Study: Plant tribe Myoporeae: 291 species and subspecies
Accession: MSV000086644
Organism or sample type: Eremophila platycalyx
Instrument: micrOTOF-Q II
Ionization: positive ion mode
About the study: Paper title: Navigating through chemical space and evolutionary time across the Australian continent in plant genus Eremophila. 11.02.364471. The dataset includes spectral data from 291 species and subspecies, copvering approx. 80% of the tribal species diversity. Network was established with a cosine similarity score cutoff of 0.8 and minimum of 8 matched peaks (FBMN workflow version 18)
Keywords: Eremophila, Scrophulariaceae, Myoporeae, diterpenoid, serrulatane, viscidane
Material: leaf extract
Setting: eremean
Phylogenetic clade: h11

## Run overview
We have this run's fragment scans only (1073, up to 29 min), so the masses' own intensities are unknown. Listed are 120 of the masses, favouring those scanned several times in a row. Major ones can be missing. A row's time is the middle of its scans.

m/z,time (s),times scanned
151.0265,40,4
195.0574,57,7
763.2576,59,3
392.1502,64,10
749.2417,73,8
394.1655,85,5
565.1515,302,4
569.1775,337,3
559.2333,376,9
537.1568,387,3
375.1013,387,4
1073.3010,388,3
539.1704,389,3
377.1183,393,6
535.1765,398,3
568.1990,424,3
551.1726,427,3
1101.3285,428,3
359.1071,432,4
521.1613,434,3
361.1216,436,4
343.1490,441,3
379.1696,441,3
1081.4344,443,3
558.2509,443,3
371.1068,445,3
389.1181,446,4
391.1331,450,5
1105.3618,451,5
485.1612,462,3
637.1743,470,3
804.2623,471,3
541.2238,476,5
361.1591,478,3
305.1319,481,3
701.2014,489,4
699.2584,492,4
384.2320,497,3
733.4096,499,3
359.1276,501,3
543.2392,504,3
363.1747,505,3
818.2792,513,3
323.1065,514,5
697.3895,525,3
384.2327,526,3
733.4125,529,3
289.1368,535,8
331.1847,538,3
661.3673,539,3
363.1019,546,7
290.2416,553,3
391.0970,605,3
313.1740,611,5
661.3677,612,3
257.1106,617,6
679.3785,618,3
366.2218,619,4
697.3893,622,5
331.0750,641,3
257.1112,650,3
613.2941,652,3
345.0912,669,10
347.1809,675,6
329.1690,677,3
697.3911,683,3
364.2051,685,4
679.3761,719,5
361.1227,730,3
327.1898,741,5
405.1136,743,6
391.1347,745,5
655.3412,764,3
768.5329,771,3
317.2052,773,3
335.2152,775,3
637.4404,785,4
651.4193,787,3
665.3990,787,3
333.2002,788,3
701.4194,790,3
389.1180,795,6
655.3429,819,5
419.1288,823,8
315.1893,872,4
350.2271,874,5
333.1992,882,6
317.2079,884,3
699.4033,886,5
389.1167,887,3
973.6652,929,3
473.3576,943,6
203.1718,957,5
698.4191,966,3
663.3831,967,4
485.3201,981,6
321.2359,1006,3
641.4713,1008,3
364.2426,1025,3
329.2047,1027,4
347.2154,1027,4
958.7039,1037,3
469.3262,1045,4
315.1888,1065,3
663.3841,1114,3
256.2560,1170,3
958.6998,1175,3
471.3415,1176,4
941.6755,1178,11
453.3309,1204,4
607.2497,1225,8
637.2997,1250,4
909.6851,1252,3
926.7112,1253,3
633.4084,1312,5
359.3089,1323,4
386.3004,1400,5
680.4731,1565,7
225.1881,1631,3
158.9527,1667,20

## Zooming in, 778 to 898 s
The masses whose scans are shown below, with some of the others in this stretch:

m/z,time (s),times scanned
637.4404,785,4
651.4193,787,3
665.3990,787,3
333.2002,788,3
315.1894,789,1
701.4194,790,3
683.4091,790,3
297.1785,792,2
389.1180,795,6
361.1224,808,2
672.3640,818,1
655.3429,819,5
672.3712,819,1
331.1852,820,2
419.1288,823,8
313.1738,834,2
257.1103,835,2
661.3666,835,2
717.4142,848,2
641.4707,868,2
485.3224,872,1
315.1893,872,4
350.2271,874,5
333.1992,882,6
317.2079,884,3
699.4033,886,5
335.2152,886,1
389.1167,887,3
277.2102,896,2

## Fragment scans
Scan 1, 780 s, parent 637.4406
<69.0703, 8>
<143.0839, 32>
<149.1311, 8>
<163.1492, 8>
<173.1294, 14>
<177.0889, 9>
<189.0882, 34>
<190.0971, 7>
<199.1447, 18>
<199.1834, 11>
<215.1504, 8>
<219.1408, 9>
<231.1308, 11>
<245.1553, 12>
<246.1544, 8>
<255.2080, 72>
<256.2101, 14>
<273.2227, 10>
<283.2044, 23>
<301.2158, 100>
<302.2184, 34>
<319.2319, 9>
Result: Best ion formula, uncertain: C40H61O6+. A better scan would help confirm this. (p = 0.88).
Annotated peaks:
301.2158 C20H29O2+
283.2044 C20H27O+
273.2227 C19H29O+
255.2080 C19H27+
245.1553 C16H21O2+
177.0889 C11H13O2+
163.1492 C12H19+
149.1311 C11H17+
143.0839 C11H11+
69.0703 C5H9+

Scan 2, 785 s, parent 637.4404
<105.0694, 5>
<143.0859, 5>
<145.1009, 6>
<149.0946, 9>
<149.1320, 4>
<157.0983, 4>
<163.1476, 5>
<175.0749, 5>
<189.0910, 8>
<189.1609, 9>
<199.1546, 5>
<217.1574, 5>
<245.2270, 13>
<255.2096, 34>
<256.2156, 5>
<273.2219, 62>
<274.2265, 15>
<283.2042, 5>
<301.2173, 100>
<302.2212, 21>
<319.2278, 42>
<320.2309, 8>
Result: Best ion formula, uncertain: C40H61O6+. A better scan would help confirm this. (p = 0.72).
Annotated peaks:
319.2278 C20H31O3+
301.2173 C20H29O2+
283.2042 C20H27O+
273.2219 C19H29O+
255.2096 C19H27+
245.2270 C18H29+
217.1574 C15H21O+
189.0910 C12H13O2+
175.0749 C11H11O2+
163.1476 C12H19+
149.1320 C11H17+
149.0946 C10H13O+
145.1009 C11H13+
143.0859 C11H11+
105.0694 C8H9+

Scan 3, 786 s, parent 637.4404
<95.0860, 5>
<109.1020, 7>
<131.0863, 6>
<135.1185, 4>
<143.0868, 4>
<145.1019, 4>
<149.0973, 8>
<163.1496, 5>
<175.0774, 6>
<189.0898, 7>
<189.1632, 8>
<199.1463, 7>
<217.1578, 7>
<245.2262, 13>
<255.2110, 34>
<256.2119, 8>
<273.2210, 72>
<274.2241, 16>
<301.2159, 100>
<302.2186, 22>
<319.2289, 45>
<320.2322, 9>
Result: Best ion formula, uncertain: C40H61O6+. A better scan would help confirm this. (p = 0.77).
Annotated peaks:
319.2289 C20H31O3+
301.2159 C20H29O2+
273.2210 C19H29O+
255.2110 C19H27+
245.2262 C18H29+
217.1578 C15H21O+
199.1463 C15H19+
189.1632 C14H21+
189.0898 C12H13O2+
163.1496 C12H19+
149.0973 C10H13O+
135.1185 C10H15+
131.0863 C10H11+
109.1020 C8H13+
95.0860 C7H11+

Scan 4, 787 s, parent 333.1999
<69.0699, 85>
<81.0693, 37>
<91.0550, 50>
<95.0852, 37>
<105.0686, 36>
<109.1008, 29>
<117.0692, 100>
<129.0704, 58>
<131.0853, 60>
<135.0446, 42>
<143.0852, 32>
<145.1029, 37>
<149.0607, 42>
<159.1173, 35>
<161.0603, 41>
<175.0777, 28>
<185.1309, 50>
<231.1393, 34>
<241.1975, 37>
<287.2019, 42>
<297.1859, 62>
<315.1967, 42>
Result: Best ion formula, uncertain: C18H30NaO4+. This spectrum alone may not be enough to confirm it. (p = 0.57).
Annotated peaks:
241.1975 C18H25+
231.1393 C15H19O2+
161.0603 C10H9O2+
159.1173 C12H15+
149.0607 C9H9O2+
145.1029 C11H13+
143.0852 C11H11+
135.0446 C8H7O2+
131.0853 C10H11+
129.0704 C10H9+
109.1008 C8H13+
95.0852 C7H11+
91.0550 C7H7+
81.0693 C6H9+
69.0699 C5H9+

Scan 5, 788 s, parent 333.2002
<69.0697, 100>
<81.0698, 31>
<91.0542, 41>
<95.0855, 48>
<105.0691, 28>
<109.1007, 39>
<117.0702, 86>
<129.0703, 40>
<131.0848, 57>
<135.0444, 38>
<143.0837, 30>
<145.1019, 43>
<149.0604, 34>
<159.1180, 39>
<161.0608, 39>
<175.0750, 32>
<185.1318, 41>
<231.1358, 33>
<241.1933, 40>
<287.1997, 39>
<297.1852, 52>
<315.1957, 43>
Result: Best ion formula, uncertain: C18H30NaO4+. This spectrum alone may not be enough to confirm it. (p = 0.53).
Annotated peaks:
315.1957 C18H28NaO3+ loss of H2O
287.1997 C17H28NaO2+ loss of CH2O2
175.0750 C11H11O2+
161.0608 C10H9O2+
159.1180 C12H15+
149.0604 C9H9O2+
145.1019 C11H13+
135.0444 C8H7O2+
129.0703 C10H9+
117.0702 C9H9+
109.1007 C8H13+
95.0855 C7H11+
91.0542 C7H7+
81.0698 C6H9+
69.0697 C5H9+

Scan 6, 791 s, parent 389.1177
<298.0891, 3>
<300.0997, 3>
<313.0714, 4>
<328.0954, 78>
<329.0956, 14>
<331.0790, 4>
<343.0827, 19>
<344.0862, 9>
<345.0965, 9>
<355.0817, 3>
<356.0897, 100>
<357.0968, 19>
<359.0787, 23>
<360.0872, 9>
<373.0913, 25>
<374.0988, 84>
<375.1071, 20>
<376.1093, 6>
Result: [M+H]+ of C20H20O8: Artemetin, COc1ccc(-c2oc3cc(OC)c(OC)c(O)c3c(=O)c2OC)cc1OC, or an isomer much like it. (p = 0.91). Likely class: Flavonoids.
Annotated peaks:
375.1071 C19H19O8+ loss of CH2
373.0913 C19H17O8+ loss of CH4
359.0787 C18H15O8+ loss of C2H6
357.0968 C19H17O7+ loss of CH4O
345.0965 C18H17O7+ loss of C2H4O
343.0827 C18H15O7+ loss of C2H6O
331.0790 C17H15O7+ loss of C3H6O
Possible structures for C20H20O8 [M+H]+ (probability):
Artemetin, COc1ccc(-c2oc3cc(OC)c(OC)c(O)c3c(=O)c2OC)cc1OC 20%
none of these 80%

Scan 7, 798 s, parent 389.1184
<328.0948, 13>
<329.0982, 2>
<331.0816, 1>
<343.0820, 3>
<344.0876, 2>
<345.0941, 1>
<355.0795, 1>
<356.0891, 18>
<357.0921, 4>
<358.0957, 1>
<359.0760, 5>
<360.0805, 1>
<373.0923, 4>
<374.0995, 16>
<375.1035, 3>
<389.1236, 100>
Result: C20H21O8+; most likely C20H20O8 as [M+H]+. No structure assigned. (p = 0.78).
Annotated peaks:
389.1236 precursor
373.0923 C19H17O8+ loss of CH4
359.0760 C18H15O8+ loss of C2H6
355.0795 C19H15O7+
345.0941 C18H17O7+ loss of C2H4O
343.0820 C18H15O7+ loss of C2H6O

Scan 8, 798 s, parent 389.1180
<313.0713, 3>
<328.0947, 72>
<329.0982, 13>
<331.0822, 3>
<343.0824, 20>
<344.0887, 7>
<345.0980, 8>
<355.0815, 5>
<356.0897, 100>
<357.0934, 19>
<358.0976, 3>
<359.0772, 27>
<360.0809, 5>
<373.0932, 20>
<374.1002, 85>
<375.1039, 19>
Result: C20H21O8+; most likely C20H20O8 as [M+H]+. No structure assigned. (p = 0.78).
Annotated peaks:
373.0932 C19H17O8+ loss of CH4
359.0772 C18H15O8+ loss of C2H6
355.0815 C19H15O7+
345.0980 C18H17O7+ loss of C2H4O
343.0824 C18H15O7+ loss of C2H6O

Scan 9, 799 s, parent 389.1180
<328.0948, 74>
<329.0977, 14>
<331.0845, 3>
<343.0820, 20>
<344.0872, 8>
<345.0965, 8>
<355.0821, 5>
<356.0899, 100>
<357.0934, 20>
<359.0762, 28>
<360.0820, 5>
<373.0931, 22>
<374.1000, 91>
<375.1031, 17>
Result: C20H21O8+; most likely C20H20O8 as [M+H]+. No structure assigned. (p = 0.78).
Annotated peaks:
373.0931 C19H17O8+ loss of CH4
359.0762 C18H15O8+ loss of C2H6
355.0821 C19H15O7+
345.0965 C18H17O7+ loss of C2H4O
343.0820 C18H15O7+ loss of C2H6O

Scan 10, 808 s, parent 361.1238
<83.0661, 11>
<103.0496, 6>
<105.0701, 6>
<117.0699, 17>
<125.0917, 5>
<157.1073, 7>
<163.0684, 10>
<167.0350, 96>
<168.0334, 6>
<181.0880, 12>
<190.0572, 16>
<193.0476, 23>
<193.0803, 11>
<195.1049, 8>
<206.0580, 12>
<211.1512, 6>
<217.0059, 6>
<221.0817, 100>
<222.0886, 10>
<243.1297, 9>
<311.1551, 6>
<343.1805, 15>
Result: C19H21O7+; most likely C19H20O7 as [M+H]+. No structure assigned. (p = 0.95).
Annotated peaks:
221.0817 C12H13O4+
193.0476 C10H9O4+
167.0350 C8H7O4+
117.0699 C9H9+
105.0701 C8H9+
Possible structures for C19H20O7 [M+H]+ (probability):
COc1cc(O)c2c(c1)OC(c1cc(OC)c(OC)c(OC)c1)CC2=O 31%
none of these 69%

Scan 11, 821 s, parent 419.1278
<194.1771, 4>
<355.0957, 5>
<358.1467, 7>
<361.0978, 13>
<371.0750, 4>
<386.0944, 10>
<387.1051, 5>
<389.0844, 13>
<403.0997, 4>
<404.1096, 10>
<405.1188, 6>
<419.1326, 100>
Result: Likely iron adduct ion: FeC16H29NO8+. (p = 0.66)

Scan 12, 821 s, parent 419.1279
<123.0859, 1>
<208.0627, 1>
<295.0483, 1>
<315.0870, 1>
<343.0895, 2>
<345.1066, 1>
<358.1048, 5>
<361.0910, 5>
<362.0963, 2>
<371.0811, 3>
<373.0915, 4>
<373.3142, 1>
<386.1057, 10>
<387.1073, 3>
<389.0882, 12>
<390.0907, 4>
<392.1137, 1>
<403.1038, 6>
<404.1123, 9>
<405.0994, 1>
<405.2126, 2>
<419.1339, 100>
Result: Likely iron adduct ion: FeC16H29NO8+. (p = 0.66)

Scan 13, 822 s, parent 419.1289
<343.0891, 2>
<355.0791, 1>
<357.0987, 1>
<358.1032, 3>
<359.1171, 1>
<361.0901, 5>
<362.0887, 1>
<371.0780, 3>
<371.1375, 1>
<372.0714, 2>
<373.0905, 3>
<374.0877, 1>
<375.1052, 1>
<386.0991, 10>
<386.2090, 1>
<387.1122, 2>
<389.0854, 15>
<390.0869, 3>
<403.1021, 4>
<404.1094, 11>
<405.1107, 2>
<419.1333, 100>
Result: Likely iron adduct ion: FeC16H29NO8+. (p = 0.66)

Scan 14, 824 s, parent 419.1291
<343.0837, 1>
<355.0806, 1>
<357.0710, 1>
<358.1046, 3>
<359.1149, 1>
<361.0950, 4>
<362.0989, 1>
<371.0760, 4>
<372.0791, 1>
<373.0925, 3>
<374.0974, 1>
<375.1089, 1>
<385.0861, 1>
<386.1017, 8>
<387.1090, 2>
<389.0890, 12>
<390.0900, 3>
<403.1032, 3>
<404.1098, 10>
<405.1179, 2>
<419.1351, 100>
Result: Likely iron adduct ion: FeC16H29NO8+. (p = 0.66)

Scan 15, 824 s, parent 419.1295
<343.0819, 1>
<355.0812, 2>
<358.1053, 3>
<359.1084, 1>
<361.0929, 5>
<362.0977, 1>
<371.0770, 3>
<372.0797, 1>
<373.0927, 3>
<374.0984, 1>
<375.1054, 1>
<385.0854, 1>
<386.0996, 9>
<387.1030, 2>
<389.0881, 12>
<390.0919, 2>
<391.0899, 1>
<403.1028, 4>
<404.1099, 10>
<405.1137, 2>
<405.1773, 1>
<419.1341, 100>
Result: Likely iron adduct ion: FeC16H29NO8+. (p = 0.66)

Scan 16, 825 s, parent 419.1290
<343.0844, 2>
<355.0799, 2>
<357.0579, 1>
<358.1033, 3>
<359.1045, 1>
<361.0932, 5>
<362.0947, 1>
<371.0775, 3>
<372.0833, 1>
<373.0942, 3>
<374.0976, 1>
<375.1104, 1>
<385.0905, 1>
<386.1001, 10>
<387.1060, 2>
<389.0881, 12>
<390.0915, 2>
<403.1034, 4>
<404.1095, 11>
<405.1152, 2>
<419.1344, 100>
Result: Likely iron adduct ion: FeC16H29NO8+. (p = 0.66)

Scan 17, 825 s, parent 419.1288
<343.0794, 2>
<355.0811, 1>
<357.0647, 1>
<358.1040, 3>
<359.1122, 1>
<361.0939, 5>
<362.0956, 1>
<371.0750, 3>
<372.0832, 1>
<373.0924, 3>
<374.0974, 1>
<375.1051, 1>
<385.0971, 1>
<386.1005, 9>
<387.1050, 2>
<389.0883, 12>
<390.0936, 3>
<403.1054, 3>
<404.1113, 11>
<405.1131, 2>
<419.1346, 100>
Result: Likely iron adduct ion: FeC16H29NO8+. (p = 0.66)

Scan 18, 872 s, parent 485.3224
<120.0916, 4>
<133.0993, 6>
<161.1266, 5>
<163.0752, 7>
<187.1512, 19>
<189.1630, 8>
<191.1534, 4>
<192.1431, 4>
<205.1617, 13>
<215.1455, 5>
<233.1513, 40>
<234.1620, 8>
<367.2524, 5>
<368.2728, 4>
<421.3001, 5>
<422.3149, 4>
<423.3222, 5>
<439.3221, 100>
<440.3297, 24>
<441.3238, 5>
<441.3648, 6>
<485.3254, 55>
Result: Best ion formula, uncertain: C30H45O5+. (p = 0.69).
Annotated peaks:
485.3254 precursor
439.3221 C29H43O3+ loss of CH2O2
423.3222 C29H43O2+ loss of CH2O3
233.1513 C15H21O2+
189.1630 C14H21+
163.0752 C10H11O2+
133.0993 C10H13+

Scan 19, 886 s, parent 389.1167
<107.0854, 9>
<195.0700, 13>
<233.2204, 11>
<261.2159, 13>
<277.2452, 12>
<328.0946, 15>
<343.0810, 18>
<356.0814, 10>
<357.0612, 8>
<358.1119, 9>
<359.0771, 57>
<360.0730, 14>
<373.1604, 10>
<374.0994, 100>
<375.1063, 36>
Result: Reads as metal adduct ion. (p = 0.54)

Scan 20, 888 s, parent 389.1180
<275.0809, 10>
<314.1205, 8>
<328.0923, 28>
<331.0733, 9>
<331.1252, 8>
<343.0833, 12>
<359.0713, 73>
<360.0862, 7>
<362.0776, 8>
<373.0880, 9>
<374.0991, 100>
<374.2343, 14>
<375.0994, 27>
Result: Reads as metal adduct ion. (p = 0.54)

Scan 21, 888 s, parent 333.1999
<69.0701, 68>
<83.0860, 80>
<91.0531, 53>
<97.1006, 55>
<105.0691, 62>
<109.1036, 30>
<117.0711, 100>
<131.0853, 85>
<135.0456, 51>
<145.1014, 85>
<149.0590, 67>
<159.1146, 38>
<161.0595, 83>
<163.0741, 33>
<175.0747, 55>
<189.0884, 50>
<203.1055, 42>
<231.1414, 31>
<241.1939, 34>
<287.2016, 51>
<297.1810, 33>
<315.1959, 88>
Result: Best ion formula, uncertain: C18H30NaO4+. This spectrum alone may not be enough to confirm it. (p = 0.57).
Annotated peaks:
315.1959 C18H28NaO3+ loss of H2O
203.1055 C11H16NaO2+
189.0884 C10H14NaO2+
161.0595 C10H9O2+
145.1014 C11H13+
135.0456 C8H7O2+
131.0853 C10H11+
117.0711 C9H9+
97.1006 C7H13+
83.0860 C6H11+
69.0701 C5H9+

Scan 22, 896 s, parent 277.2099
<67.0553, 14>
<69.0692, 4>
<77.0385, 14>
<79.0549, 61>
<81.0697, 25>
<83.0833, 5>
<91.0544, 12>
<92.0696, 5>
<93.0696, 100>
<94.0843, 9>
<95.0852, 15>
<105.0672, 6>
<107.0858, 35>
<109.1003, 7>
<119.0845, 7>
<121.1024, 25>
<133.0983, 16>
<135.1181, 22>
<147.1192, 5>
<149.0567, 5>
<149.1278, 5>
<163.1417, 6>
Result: Best ion formula, uncertain: C16H30NaO2+. A better scan would help confirm this. (p = 0.60).
Annotated peaks:
149.0567 C7H10NaO2+
135.1181 C10H15+
121.1024 C9H13+
107.0858 C8H11+
95.0852 C7H11+
93.0696 C7H9+
91.0544 C7H7+
81.0697 C6H9+
79.0549 C6H7+
77.0385 C6H5+
69.0692 C5H9+
67.0553 C5H7+

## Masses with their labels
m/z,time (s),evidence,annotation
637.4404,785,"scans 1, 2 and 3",tentatively C40H61O6+
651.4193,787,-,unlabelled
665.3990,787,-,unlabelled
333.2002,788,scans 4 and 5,tentatively C18H30NaO4+
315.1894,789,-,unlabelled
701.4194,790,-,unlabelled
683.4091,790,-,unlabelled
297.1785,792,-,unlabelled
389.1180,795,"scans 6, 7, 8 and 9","Artemetin or an isomer, C20H20O8 [M+H]+"
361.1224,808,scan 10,probably C19H20O7 [M+H]+
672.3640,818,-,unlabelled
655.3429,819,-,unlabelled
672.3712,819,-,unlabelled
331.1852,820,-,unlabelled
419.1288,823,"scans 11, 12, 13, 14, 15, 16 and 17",probably an iron adduct ion
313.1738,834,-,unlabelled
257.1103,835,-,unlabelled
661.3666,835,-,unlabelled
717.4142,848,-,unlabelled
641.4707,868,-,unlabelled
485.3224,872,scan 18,tentatively C30H45O5+
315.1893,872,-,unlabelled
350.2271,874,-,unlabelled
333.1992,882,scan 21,tentatively C18H30NaO4+
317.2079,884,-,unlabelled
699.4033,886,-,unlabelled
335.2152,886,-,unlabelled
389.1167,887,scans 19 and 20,probably a metal adduct ion
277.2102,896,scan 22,tentatively C16H30NaO2+